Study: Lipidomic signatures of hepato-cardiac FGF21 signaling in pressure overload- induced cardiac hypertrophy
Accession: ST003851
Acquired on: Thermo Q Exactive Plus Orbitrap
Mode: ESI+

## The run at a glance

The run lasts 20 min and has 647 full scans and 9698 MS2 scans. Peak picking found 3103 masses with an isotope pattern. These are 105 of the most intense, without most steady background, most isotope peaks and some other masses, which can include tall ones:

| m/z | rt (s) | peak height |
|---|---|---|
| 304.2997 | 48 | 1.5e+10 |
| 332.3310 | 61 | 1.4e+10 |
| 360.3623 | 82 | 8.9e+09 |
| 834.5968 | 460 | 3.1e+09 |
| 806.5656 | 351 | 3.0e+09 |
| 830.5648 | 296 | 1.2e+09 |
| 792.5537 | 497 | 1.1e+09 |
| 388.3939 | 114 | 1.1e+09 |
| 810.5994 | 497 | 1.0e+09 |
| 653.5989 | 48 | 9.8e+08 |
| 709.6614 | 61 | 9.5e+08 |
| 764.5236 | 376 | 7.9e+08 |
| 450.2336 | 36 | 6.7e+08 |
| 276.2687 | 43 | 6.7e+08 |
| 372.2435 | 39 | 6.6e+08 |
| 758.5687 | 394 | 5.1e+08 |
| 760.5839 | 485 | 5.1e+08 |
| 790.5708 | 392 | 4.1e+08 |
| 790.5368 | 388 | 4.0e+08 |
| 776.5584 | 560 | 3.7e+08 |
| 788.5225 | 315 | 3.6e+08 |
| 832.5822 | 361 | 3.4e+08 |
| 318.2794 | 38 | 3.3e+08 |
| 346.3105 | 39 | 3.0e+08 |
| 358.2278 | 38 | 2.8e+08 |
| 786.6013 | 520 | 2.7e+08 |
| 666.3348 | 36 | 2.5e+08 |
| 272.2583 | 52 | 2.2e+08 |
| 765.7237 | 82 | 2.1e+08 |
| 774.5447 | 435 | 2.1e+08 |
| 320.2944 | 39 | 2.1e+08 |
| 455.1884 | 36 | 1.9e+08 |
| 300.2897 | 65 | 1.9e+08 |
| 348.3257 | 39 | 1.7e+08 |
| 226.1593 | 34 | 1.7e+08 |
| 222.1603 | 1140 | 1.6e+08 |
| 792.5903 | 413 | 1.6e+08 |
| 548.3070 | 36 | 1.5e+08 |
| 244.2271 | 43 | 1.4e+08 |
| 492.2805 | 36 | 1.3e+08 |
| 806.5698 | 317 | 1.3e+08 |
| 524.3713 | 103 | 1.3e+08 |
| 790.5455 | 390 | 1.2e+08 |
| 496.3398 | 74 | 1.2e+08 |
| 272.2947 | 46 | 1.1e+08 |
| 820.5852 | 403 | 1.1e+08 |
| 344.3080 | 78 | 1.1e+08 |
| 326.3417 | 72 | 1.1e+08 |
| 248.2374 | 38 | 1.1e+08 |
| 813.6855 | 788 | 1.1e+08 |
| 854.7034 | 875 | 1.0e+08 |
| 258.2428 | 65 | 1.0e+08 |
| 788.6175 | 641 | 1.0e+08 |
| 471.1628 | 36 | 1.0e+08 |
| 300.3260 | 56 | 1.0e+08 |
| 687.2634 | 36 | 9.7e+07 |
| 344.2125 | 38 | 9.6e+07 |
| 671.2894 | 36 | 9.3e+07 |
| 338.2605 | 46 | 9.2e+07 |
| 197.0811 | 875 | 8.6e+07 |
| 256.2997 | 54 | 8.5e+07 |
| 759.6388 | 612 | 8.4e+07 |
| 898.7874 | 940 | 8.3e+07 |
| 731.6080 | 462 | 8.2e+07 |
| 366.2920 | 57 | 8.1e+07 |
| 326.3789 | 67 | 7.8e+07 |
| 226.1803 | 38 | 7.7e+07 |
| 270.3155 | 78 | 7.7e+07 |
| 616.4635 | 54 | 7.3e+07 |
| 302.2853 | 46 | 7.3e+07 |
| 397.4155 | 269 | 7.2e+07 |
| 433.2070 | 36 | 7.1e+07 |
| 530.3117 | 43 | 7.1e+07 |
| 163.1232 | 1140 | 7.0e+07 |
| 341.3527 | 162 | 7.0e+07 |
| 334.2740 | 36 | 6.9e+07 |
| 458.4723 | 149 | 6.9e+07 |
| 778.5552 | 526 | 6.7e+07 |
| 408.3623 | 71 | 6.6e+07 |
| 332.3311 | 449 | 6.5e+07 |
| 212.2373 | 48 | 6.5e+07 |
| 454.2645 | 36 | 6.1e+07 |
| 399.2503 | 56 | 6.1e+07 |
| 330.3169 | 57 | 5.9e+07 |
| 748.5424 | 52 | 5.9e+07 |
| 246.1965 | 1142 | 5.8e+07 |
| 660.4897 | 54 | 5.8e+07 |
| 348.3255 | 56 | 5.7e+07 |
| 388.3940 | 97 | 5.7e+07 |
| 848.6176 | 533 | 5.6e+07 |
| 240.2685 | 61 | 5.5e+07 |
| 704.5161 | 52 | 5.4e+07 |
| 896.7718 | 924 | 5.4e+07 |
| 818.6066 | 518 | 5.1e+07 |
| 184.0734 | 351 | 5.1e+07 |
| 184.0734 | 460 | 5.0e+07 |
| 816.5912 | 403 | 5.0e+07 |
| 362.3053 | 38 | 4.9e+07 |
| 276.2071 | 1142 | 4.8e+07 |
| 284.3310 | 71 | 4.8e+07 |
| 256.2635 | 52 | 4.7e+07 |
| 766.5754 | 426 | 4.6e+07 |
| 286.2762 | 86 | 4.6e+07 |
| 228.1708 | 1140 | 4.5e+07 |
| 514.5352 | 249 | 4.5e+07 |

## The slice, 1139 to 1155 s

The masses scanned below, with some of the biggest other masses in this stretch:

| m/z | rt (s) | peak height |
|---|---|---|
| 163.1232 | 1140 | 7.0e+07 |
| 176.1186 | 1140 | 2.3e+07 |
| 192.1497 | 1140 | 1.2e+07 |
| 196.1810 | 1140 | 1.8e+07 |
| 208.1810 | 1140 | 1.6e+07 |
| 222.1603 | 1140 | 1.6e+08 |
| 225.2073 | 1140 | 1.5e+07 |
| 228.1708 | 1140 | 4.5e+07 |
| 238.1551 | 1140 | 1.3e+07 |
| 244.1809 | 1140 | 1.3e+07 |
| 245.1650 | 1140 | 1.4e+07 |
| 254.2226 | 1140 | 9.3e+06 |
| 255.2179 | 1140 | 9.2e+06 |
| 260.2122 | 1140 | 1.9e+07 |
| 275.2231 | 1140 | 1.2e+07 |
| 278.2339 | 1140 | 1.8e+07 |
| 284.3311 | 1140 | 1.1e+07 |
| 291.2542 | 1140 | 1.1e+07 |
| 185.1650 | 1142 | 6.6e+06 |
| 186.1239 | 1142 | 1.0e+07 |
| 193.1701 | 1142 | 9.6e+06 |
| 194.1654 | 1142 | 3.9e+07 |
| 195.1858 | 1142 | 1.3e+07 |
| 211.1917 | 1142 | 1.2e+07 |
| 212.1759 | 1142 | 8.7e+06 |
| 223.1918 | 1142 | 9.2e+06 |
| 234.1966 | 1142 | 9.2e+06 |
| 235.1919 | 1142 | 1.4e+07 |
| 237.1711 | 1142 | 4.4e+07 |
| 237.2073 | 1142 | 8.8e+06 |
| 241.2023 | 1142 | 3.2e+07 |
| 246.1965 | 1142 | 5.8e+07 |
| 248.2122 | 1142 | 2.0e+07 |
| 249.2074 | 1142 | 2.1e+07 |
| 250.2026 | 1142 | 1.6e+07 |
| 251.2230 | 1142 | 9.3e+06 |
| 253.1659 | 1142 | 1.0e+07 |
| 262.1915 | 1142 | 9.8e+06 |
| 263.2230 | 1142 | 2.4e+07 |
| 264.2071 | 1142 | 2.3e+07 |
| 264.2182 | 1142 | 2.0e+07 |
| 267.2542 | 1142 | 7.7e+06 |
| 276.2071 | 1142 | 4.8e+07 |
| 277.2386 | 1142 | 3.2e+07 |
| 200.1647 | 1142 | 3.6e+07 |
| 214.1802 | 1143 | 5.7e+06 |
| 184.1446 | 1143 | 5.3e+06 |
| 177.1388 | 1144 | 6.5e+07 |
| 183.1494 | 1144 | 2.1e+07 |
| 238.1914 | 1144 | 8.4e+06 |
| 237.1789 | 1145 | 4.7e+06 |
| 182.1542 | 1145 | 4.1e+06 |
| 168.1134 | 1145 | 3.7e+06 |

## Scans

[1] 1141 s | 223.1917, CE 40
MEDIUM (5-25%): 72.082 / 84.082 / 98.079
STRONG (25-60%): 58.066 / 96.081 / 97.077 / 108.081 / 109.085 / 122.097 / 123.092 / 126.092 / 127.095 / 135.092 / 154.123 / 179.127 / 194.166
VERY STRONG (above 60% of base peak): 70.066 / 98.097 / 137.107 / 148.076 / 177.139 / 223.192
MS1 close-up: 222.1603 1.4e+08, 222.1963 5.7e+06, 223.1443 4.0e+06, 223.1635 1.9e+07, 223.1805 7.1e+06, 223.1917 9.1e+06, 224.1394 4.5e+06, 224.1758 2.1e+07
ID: The ion is C12H23N4+. Another ion of the same compound would help confirm this. Confidence 0.95.
Assigned peaks:
  58.066: C3H8N+
  70.066: C4H8N+
  72.082: C4H10N+
  84.082: C5H10N+
  96.081: C6H10N+
  97.077: C5H9N2+
  98.097: C6H12N+
  108.081: C7H10N+
  123.092: C7H11N2+
  137.107: C8H13N2+
  177.139: C11H17N2+
  194.166: C11H20N3+
  223.192: C12H23N4+ (precursor)

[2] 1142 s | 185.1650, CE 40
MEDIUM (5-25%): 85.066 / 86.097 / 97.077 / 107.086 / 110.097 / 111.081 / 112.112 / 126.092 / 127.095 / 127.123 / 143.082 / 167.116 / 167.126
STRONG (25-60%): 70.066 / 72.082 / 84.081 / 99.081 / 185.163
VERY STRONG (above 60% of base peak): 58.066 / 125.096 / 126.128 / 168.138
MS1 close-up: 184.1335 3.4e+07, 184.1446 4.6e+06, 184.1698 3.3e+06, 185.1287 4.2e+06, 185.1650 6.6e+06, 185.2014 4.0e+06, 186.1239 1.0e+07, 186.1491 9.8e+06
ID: The ion is C10H21N2O+. Confidence 0.92.
Assigned peaks:
  58.066: C3H8N+
  70.066: C4H8N+
  72.082: C4H10N+
  84.081: C5H10N+
  85.066: C5H9O+
  86.097: C5H12N+
  97.077: C5H9N2+
  99.081: C6H11O+
  107.086: C8H11+
  110.097: C7H12N+
  111.081: C7H11O+
  112.112: C7H14N+
  125.096: C8H13O+
  126.092: C7H12NO+
  126.128: C8H16N+
  127.123: C7H15N2+
  168.138: C10H18NO+

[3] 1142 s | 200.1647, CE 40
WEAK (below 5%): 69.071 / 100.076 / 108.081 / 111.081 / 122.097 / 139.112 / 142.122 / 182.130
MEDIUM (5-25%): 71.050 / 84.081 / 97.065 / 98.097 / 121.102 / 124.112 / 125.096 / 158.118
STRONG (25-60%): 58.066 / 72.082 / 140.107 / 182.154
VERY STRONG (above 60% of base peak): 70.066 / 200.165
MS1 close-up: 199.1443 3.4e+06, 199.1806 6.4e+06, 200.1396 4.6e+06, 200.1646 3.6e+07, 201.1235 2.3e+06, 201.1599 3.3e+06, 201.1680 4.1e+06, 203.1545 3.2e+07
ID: The ion is C11H22NO2+. Confidence 0.93.
Assigned peaks:
  58.066: C3H8N+
  70.066: C4H8N+
  71.050: C4H7O+
  72.082: C4H10N+
  84.081: C5H10N+
  97.065: C6H9O+
  98.097: C6H12N+
  121.102: C9H13+
  124.112: C8H14N+
  125.096: C8H13O+
  140.107: C8H14NO+
  142.122: C8H16NO+
  158.118: C8H16NO2+
  182.154: C11H20NO+
  200.165: C11H22NO2+ (precursor)

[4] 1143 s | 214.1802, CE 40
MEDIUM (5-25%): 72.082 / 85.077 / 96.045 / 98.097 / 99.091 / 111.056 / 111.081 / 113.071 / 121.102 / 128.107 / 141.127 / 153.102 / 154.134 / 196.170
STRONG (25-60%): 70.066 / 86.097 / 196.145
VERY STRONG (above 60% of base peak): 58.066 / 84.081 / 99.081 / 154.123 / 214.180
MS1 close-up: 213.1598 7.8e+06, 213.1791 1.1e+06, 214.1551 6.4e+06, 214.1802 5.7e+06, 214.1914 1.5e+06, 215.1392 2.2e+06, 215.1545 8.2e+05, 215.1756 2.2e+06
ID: The ion is C12H24NO2+. Confidence 0.99.
Assigned peaks:
  58.066: C3H8N+
  70.066: C4H8N+
  72.082: C4H10N+
  84.081: C5H10N+
  86.097: C5H12N+
  96.045: C5H6NO+
  98.097: C6H12N+
  99.081: C6H11O+
  111.081: C7H11O+
  121.102: C9H13+
  128.107: C7H14NO+
  141.127: C9H17O+
  154.123: C9H16NO+
  196.170: C12H22NO+
  214.180: C12H24NO2+ (precursor)

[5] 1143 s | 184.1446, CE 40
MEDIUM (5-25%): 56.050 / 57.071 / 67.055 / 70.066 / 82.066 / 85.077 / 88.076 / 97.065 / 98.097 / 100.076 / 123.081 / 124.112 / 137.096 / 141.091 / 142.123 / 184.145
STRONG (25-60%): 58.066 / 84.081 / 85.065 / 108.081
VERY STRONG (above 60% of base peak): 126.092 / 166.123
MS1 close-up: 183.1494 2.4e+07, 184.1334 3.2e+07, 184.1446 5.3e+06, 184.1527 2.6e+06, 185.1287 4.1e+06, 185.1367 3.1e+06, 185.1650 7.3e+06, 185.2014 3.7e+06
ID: The ion is C9H18N3O+. Another ion of the same compound would help confirm this. Confidence 0.92.
Assigned peaks:
  56.050: C3H6N+
  57.071: C4H9+
  58.066: C3H8N+
  67.055: C5H7+
  70.066: C4H8N+
  82.066: C5H8N+
  84.081: C5H10N+
  85.065: C5H9O+
  85.077: C4H9N2+
  88.076: C4H10NO+
  97.065: C6H9O+
  98.097: C6H12N+
  100.076: C5H10NO+
  108.081: C7H10N+
  123.081: C8H11O+
  124.112: C8H14N+
  126.092: C7H12NO+
  142.123: C8H16NO+
  184.145: C9H18N3O+ (precursor)

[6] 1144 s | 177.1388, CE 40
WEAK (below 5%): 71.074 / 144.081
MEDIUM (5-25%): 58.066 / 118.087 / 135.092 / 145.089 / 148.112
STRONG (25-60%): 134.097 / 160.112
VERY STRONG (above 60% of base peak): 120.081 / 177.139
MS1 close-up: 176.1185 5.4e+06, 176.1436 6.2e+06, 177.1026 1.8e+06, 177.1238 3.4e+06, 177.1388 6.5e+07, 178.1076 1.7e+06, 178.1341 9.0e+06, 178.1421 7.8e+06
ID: The ion is C11H17N2+. Confidence 1.00.
Assigned peaks:
  58.066: C3H8N+
  120.081: C8H10N+
  148.112: C10H14N+
  160.112: C11H14N+
  177.139: C11H17N2+ (precursor)

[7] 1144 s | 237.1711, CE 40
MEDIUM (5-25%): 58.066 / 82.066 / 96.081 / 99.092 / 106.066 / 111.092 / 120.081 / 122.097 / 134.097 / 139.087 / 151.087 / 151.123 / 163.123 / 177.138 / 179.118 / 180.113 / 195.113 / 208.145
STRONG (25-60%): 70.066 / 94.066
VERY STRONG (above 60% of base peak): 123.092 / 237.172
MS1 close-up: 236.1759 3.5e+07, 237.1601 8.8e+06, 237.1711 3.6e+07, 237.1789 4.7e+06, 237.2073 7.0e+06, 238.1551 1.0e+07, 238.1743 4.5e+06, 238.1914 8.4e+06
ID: Level 4: C12H20N4O | [M+H]+.
Assigned peaks:
  58.066: C3H8N+
  70.066: C4H8N+
  82.066: C5H8N+
  94.066: C6H8N+
  96.081: C6H10N+
  99.092: C5H11N2+
  106.066: C7H8N+
  111.092: C6H11N2+
  120.081: C8H10N+
  123.092: C7H11N2+
  139.087: C7H11N2O+
  151.087: C8H11N2O+
  151.123: C9H15N2+
  163.123: C10H15N2+
  179.118: C10H15N2O+
  180.113: C9H14N3O+
  208.145: C11H18N3O+
  237.172: C12H21N4O+ (precursor)

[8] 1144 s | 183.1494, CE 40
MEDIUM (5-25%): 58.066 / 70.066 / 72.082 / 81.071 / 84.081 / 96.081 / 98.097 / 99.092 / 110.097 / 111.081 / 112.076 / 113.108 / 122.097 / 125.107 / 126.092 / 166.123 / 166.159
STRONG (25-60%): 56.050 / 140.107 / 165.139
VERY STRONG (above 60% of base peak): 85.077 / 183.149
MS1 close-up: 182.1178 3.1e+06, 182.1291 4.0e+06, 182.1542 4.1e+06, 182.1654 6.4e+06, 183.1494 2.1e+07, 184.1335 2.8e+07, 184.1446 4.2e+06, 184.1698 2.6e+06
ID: The ion is C10H19N2O+. Confidence 0.95.
Assigned peaks:
  56.050: C3H6N+
  58.066: C3H8N+
  70.066: C4H8N+
  72.082: C4H10N+
  81.071: C6H9+
  84.081: C5H10N+
  85.077: C4H9N2+
  96.081: C6H10N+
  98.097: C6H12N+
  99.092: C5H11N2+
  110.097: C7H12N+
  111.081: C7H11O+
  112.076: C6H10NO+
  113.108: C6H13N2+
  125.107: C7H13N2+
  126.092: C7H12NO+
  140.107: C8H14NO+
  165.139: C10H17N2+
  166.123: C10H16NO+
  183.149: C10H19N2O+ (precursor)

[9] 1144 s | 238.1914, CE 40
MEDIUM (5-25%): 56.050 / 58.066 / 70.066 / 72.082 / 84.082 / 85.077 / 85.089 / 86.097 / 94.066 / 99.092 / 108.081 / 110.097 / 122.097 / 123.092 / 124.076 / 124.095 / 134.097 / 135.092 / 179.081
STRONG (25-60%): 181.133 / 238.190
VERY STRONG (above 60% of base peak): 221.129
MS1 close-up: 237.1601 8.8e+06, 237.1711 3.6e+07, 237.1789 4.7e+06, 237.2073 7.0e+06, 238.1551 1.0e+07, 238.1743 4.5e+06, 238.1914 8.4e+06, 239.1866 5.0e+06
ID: Ion formula probably C13H24N3O+. Another ion of the same compound would help confirm this. The spectrum may be mixed.

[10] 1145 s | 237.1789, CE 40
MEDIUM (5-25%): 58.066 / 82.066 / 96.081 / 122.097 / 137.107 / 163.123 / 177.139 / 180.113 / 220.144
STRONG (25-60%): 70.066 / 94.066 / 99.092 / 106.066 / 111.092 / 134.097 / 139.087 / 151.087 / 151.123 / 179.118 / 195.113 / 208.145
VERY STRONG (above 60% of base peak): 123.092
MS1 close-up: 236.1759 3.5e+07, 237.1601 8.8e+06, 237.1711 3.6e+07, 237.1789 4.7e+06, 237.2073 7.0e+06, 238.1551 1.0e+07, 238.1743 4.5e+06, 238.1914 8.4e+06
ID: Unknown. The spectrum may be mixed.

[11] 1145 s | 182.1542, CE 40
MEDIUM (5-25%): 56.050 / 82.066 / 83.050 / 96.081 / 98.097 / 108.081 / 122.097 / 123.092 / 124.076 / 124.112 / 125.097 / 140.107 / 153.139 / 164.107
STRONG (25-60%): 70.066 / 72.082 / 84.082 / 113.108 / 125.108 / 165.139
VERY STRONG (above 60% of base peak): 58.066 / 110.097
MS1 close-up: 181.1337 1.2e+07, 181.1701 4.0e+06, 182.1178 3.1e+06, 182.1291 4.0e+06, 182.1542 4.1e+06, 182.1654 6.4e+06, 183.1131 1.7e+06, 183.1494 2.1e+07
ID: The ion is C11H20NO+. Confidence 0.91.
Assigned peaks:
  56.050: C3H6N+
  58.066: C3H8N+
  70.066: C4H8N+
  72.082: C4H10N+
  82.066: C5H8N+
  83.050: C5H7O+
  84.082: C5H10N+
  96.081: C6H10N+
  98.097: C6H12N+
  108.081: C7H10N+
  110.097: C7H12N+
  124.076: C7H10NO+
  124.112: C8H14N+
  125.097: C8H13O+
  140.107: C8H14NO+

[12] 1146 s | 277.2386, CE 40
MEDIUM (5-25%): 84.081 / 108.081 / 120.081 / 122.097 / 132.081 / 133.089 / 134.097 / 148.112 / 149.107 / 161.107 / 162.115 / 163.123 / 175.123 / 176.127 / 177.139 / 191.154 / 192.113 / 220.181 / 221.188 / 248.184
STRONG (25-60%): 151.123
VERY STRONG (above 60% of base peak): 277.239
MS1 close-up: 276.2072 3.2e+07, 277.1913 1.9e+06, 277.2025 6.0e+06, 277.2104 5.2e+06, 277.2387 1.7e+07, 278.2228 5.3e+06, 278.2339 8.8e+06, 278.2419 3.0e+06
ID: Candidate ion formulas, none certain: C16H29N4+ 0.46. Low-mass fragments fit 163.123 C10H15N2+, 161.107 C10H13N2+, 151.123 C9H15N2+, 149.107 C9H13N2+, 132.081 C9H10N+, 120.081 C8H10N+, 108.081 C7H10N+, 84.081 C5H10N+. Often a marker: 120.081 (phenylalanine immonium), 84.081 (lysine or pipecolate immonium); isomers are possible.

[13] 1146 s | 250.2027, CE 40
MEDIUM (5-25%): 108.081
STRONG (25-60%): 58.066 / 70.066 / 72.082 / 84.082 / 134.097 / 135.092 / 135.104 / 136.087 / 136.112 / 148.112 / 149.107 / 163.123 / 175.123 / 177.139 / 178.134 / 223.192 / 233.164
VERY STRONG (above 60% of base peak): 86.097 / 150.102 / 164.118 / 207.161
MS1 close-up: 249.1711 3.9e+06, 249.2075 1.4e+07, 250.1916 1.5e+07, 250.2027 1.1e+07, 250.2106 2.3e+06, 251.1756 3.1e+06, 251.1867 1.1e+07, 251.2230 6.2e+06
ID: Low-mass fragments fit 136.087 C7H10N3+, 86.097 C5H12N+, 72.082 C4H10N+, 58.066 C3H8N+. Often a marker: 86.097 (leucine or isoleucine immonium); isomers are possible. The spectrum may be mixed.

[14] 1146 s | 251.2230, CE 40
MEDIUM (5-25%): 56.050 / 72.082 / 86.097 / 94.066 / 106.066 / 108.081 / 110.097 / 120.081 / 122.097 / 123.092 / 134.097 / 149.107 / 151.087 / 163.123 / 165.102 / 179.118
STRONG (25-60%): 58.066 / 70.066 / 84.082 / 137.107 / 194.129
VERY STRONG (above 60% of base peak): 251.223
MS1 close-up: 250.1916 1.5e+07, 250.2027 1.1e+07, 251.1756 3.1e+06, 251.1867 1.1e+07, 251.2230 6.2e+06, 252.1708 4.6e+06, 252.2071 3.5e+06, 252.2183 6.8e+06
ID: Ion formula probably C14H27N4+. Another ion of the same compound would help confirm this. Confidence 0.86. The spectrum may be mixed.
Assigned peaks:
  56.050: C3H6N+
  58.066: C3H8N+
  70.066: C4H8N+
  72.082: C4H10N+
  84.082: C5H10N+
  86.097: C5H12N+
  94.066: C6H8N+
  106.066: C7H8N+
  108.081: C7H10N+
  110.097: C7H12N+
  120.081: C8H10N+
  123.092: C7H11N2+
  137.107: C8H13N2+
  149.107: C9H13N2+
  163.123: C10H15N2+
  251.223: C14H27N4+ (precursor)

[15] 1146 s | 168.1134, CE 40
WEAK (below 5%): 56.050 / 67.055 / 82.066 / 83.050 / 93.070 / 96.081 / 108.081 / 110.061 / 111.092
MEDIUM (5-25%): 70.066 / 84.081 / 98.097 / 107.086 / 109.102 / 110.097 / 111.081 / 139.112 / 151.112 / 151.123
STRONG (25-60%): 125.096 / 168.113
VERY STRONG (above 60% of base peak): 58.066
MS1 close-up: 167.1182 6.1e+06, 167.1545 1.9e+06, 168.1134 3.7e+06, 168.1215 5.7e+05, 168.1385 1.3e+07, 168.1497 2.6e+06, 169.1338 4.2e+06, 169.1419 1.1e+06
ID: Ion formula probably C8H14N3O+. Confidence 0.79. The spectrum may be mixed.
Assigned peaks:
  58.066: C3H8N+
  67.055: C5H7+
  70.066: C4H8N+
  83.050: C5H7O+
  84.081: C5H10N+
  93.070: C7H9+
  96.081: C6H10N+
  98.097: C6H12N+
  110.061: C6H8NO+
  110.097: C7H12N+
  111.081: C7H11O+
  168.113: C8H14N3O+ (precursor)

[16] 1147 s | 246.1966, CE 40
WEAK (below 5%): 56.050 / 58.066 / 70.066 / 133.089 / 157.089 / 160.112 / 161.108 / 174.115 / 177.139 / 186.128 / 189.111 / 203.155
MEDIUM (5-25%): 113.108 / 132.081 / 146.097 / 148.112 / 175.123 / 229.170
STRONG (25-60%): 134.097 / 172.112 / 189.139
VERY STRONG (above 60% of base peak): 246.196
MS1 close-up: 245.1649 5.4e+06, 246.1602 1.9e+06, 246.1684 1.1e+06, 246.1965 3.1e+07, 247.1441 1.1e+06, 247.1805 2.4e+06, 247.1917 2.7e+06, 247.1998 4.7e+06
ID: Ion formula probably C15H24N3+. Confidence 0.78.
Assigned peaks:
  56.050: C3H6N+
  58.066: C3H8N+
  70.066: C4H8N+
  113.108: C6H13N2+
  132.081: C9H10N+
  146.097: C10H12N+
  148.112: C10H14N+
  161.108: C10H13N2+
  172.112: C12H14N+
  175.123: C11H15N2+
  189.139: C12H17N2+
  203.155: C13H19N2+
  246.196: C15H24N3+ (precursor)

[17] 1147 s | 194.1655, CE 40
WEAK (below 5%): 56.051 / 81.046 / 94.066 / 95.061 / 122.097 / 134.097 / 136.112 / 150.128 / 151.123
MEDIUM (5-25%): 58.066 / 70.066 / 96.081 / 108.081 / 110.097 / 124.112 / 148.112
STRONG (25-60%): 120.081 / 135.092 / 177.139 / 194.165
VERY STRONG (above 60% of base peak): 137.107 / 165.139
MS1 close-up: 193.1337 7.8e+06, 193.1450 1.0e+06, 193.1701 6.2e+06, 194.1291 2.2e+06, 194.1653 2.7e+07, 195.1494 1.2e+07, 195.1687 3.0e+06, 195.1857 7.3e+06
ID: The ion is C11H20N3+. Confidence 0.99.
Assigned peaks:
  58.066: C3H8N+
  70.066: C4H8N+
  94.066: C6H8N+
  95.061: C5H7N2+
  96.081: C6H10N+
  108.081: C7H10N+
  110.097: C7H12N+
  120.081: C8H10N+
  124.112: C8H14N+
  136.112: C9H14N+
  137.107: C8H13N2+
  148.112: C10H14N+
  165.139: C10H17N2+
  177.139: C11H17N2+
  194.165: C11H20N3+ (precursor)

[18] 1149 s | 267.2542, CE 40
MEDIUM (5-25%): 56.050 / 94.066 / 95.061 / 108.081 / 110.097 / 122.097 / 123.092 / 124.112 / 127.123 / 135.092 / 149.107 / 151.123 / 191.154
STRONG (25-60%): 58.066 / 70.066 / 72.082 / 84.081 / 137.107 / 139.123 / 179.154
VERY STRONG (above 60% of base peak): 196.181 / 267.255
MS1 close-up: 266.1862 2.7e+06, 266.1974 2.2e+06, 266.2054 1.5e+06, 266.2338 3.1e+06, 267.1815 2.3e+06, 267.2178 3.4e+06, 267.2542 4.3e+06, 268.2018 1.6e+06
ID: Candidate ion formulas, none certain: C15H31N4+ 0.40. Low-mass fragments fit 139.123 C8H15N2+, 137.107 C8H13N2+, 127.123 C7H15N2+, 124.112 C8H14N+, 123.092 C7H11N2+, 110.097 C7H12N+, 108.081 C7H10N+, 95.061 C5H7N2+, 94.066 C6H8N+, 84.081 C5H10N+, 72.082 C4H10N+, 70.066 C4H8N+, 58.066 C3H8N+, 56.050 C3H6N+. Often a marker: 84.081 (lysine or pipecolate immonium), 70.066 (proline immonium); isomers are possible. The spectrum may be mixed.

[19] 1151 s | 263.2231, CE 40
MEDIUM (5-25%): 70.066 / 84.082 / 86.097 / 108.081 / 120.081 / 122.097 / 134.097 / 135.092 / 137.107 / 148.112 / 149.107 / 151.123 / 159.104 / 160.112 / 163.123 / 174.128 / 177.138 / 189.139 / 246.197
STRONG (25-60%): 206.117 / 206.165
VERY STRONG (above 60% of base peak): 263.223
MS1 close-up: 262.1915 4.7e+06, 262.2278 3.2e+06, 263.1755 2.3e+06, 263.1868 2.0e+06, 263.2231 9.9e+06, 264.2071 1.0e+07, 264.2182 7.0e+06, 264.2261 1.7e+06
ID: Ion formula probably C15H27N4+. Another ion of the same compound would help confirm this. Confidence 0.76.
Assigned peaks:
  70.066: C4H8N+
  84.082: C5H10N+
  86.097: C5H12N+
  108.081: C7H10N+
  120.081: C8H10N+
  137.107: C8H13N2+
  148.112: C10H14N+
  149.107: C9H13N2+
  151.123: C9H15N2+
  159.104: C11H13N+•
  160.112: C11H14N+
  174.128: C12H16N+
  206.165: C12H20N3+
  246.197: C15H24N3+
  263.223: C15H27N4+ (precursor)

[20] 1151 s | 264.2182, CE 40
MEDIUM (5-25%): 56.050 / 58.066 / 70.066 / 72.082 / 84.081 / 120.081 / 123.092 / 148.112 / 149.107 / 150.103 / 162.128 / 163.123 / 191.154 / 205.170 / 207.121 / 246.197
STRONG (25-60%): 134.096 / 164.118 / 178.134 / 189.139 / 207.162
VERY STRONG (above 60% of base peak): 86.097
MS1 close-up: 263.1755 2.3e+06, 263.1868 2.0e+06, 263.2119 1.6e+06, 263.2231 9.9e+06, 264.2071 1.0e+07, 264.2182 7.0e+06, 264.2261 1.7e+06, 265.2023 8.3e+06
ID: Low-mass fragments fit 163.123 C10H15N2+, 150.103 C8H12N3+, 149.107 C9H13N2+, 123.092 C7H11N2+, 86.097 C5H12N+, 72.082 C4H10N+, 58.066 C3H8N+, 56.050 C3H6N+. Often a marker: 86.097 (leucine or isoleucine immonium); isomers are possible. The spectrum may be mixed.

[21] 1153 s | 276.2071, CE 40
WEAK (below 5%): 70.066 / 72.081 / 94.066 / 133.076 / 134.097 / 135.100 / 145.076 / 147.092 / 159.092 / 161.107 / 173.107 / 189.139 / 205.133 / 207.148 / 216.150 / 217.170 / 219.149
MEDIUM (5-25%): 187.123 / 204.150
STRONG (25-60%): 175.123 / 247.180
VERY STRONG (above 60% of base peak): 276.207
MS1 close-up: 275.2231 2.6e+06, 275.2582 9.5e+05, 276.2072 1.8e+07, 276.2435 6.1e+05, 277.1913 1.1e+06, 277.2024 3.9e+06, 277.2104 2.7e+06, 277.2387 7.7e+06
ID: Low-mass fragments fit 161.107 C10H13N2+, 159.092 C10H11N2+, 147.092 C9H11N2+, 145.076 C9H9N2+, 72.081 C4H10N+, 70.066 C4H8N+.

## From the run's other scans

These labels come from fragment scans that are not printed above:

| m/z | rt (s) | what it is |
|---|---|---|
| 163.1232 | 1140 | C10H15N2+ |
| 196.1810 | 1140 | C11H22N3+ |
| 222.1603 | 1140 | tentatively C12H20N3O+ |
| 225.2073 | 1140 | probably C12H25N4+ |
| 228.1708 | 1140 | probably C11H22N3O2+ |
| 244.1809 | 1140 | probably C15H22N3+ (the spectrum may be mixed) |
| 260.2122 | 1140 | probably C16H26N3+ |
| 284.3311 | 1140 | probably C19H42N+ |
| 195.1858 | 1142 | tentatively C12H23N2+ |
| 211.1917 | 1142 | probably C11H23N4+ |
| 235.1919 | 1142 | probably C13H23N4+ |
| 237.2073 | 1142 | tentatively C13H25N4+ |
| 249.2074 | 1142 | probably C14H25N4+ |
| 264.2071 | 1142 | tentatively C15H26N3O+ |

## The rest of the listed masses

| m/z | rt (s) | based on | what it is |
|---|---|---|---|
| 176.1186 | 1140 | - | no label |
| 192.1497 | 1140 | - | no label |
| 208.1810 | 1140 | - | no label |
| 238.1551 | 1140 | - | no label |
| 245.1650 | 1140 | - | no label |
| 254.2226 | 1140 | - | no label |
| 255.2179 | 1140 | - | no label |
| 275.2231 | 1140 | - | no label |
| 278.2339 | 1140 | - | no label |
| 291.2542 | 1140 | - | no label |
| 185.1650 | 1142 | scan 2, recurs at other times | C10H21N2O+ (perhaps background, or a peak's tail) |
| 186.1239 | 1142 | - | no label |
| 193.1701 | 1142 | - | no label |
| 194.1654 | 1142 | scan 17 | C11H20N3+ |
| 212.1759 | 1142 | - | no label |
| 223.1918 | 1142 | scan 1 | probably C12H23N4+ |
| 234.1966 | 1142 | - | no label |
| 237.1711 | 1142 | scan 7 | probably C12H20N4O [M+H]+ |
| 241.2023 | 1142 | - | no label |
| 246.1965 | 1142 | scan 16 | tentatively C15H24N3+ |
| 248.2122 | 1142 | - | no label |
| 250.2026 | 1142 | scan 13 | no label |
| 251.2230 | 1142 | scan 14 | tentatively C14H27N4+ (the spectrum may be mixed) |
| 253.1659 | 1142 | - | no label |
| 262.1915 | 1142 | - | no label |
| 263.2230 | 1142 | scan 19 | tentatively C15H27N4+ |
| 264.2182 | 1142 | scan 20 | no label |
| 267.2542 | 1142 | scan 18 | no label |
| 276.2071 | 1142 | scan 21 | no label |
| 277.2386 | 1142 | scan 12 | no label |
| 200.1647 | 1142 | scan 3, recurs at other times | C11H22NO2+ (perhaps background, or a peak's tail) |
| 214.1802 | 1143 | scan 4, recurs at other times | C12H24NO2+ (perhaps background, or a peak's tail) |
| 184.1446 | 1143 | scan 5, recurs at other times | probably C9H18N3O+ (perhaps background, or a peak's tail) |
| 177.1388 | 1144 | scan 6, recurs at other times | C11H17N2+ (perhaps background, or a peak's tail) |
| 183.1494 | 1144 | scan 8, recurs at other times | C10H19N2O+ (perhaps background, or a peak's tail) |
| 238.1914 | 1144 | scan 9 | tentatively C13H24N3O+ (the spectrum may be mixed) |
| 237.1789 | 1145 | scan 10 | no label |
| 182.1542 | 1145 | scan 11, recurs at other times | C11H20NO+ (perhaps background, or a peak's tail) |
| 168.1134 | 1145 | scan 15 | tentatively C8H14N3O+ (the spectrum may be mixed) |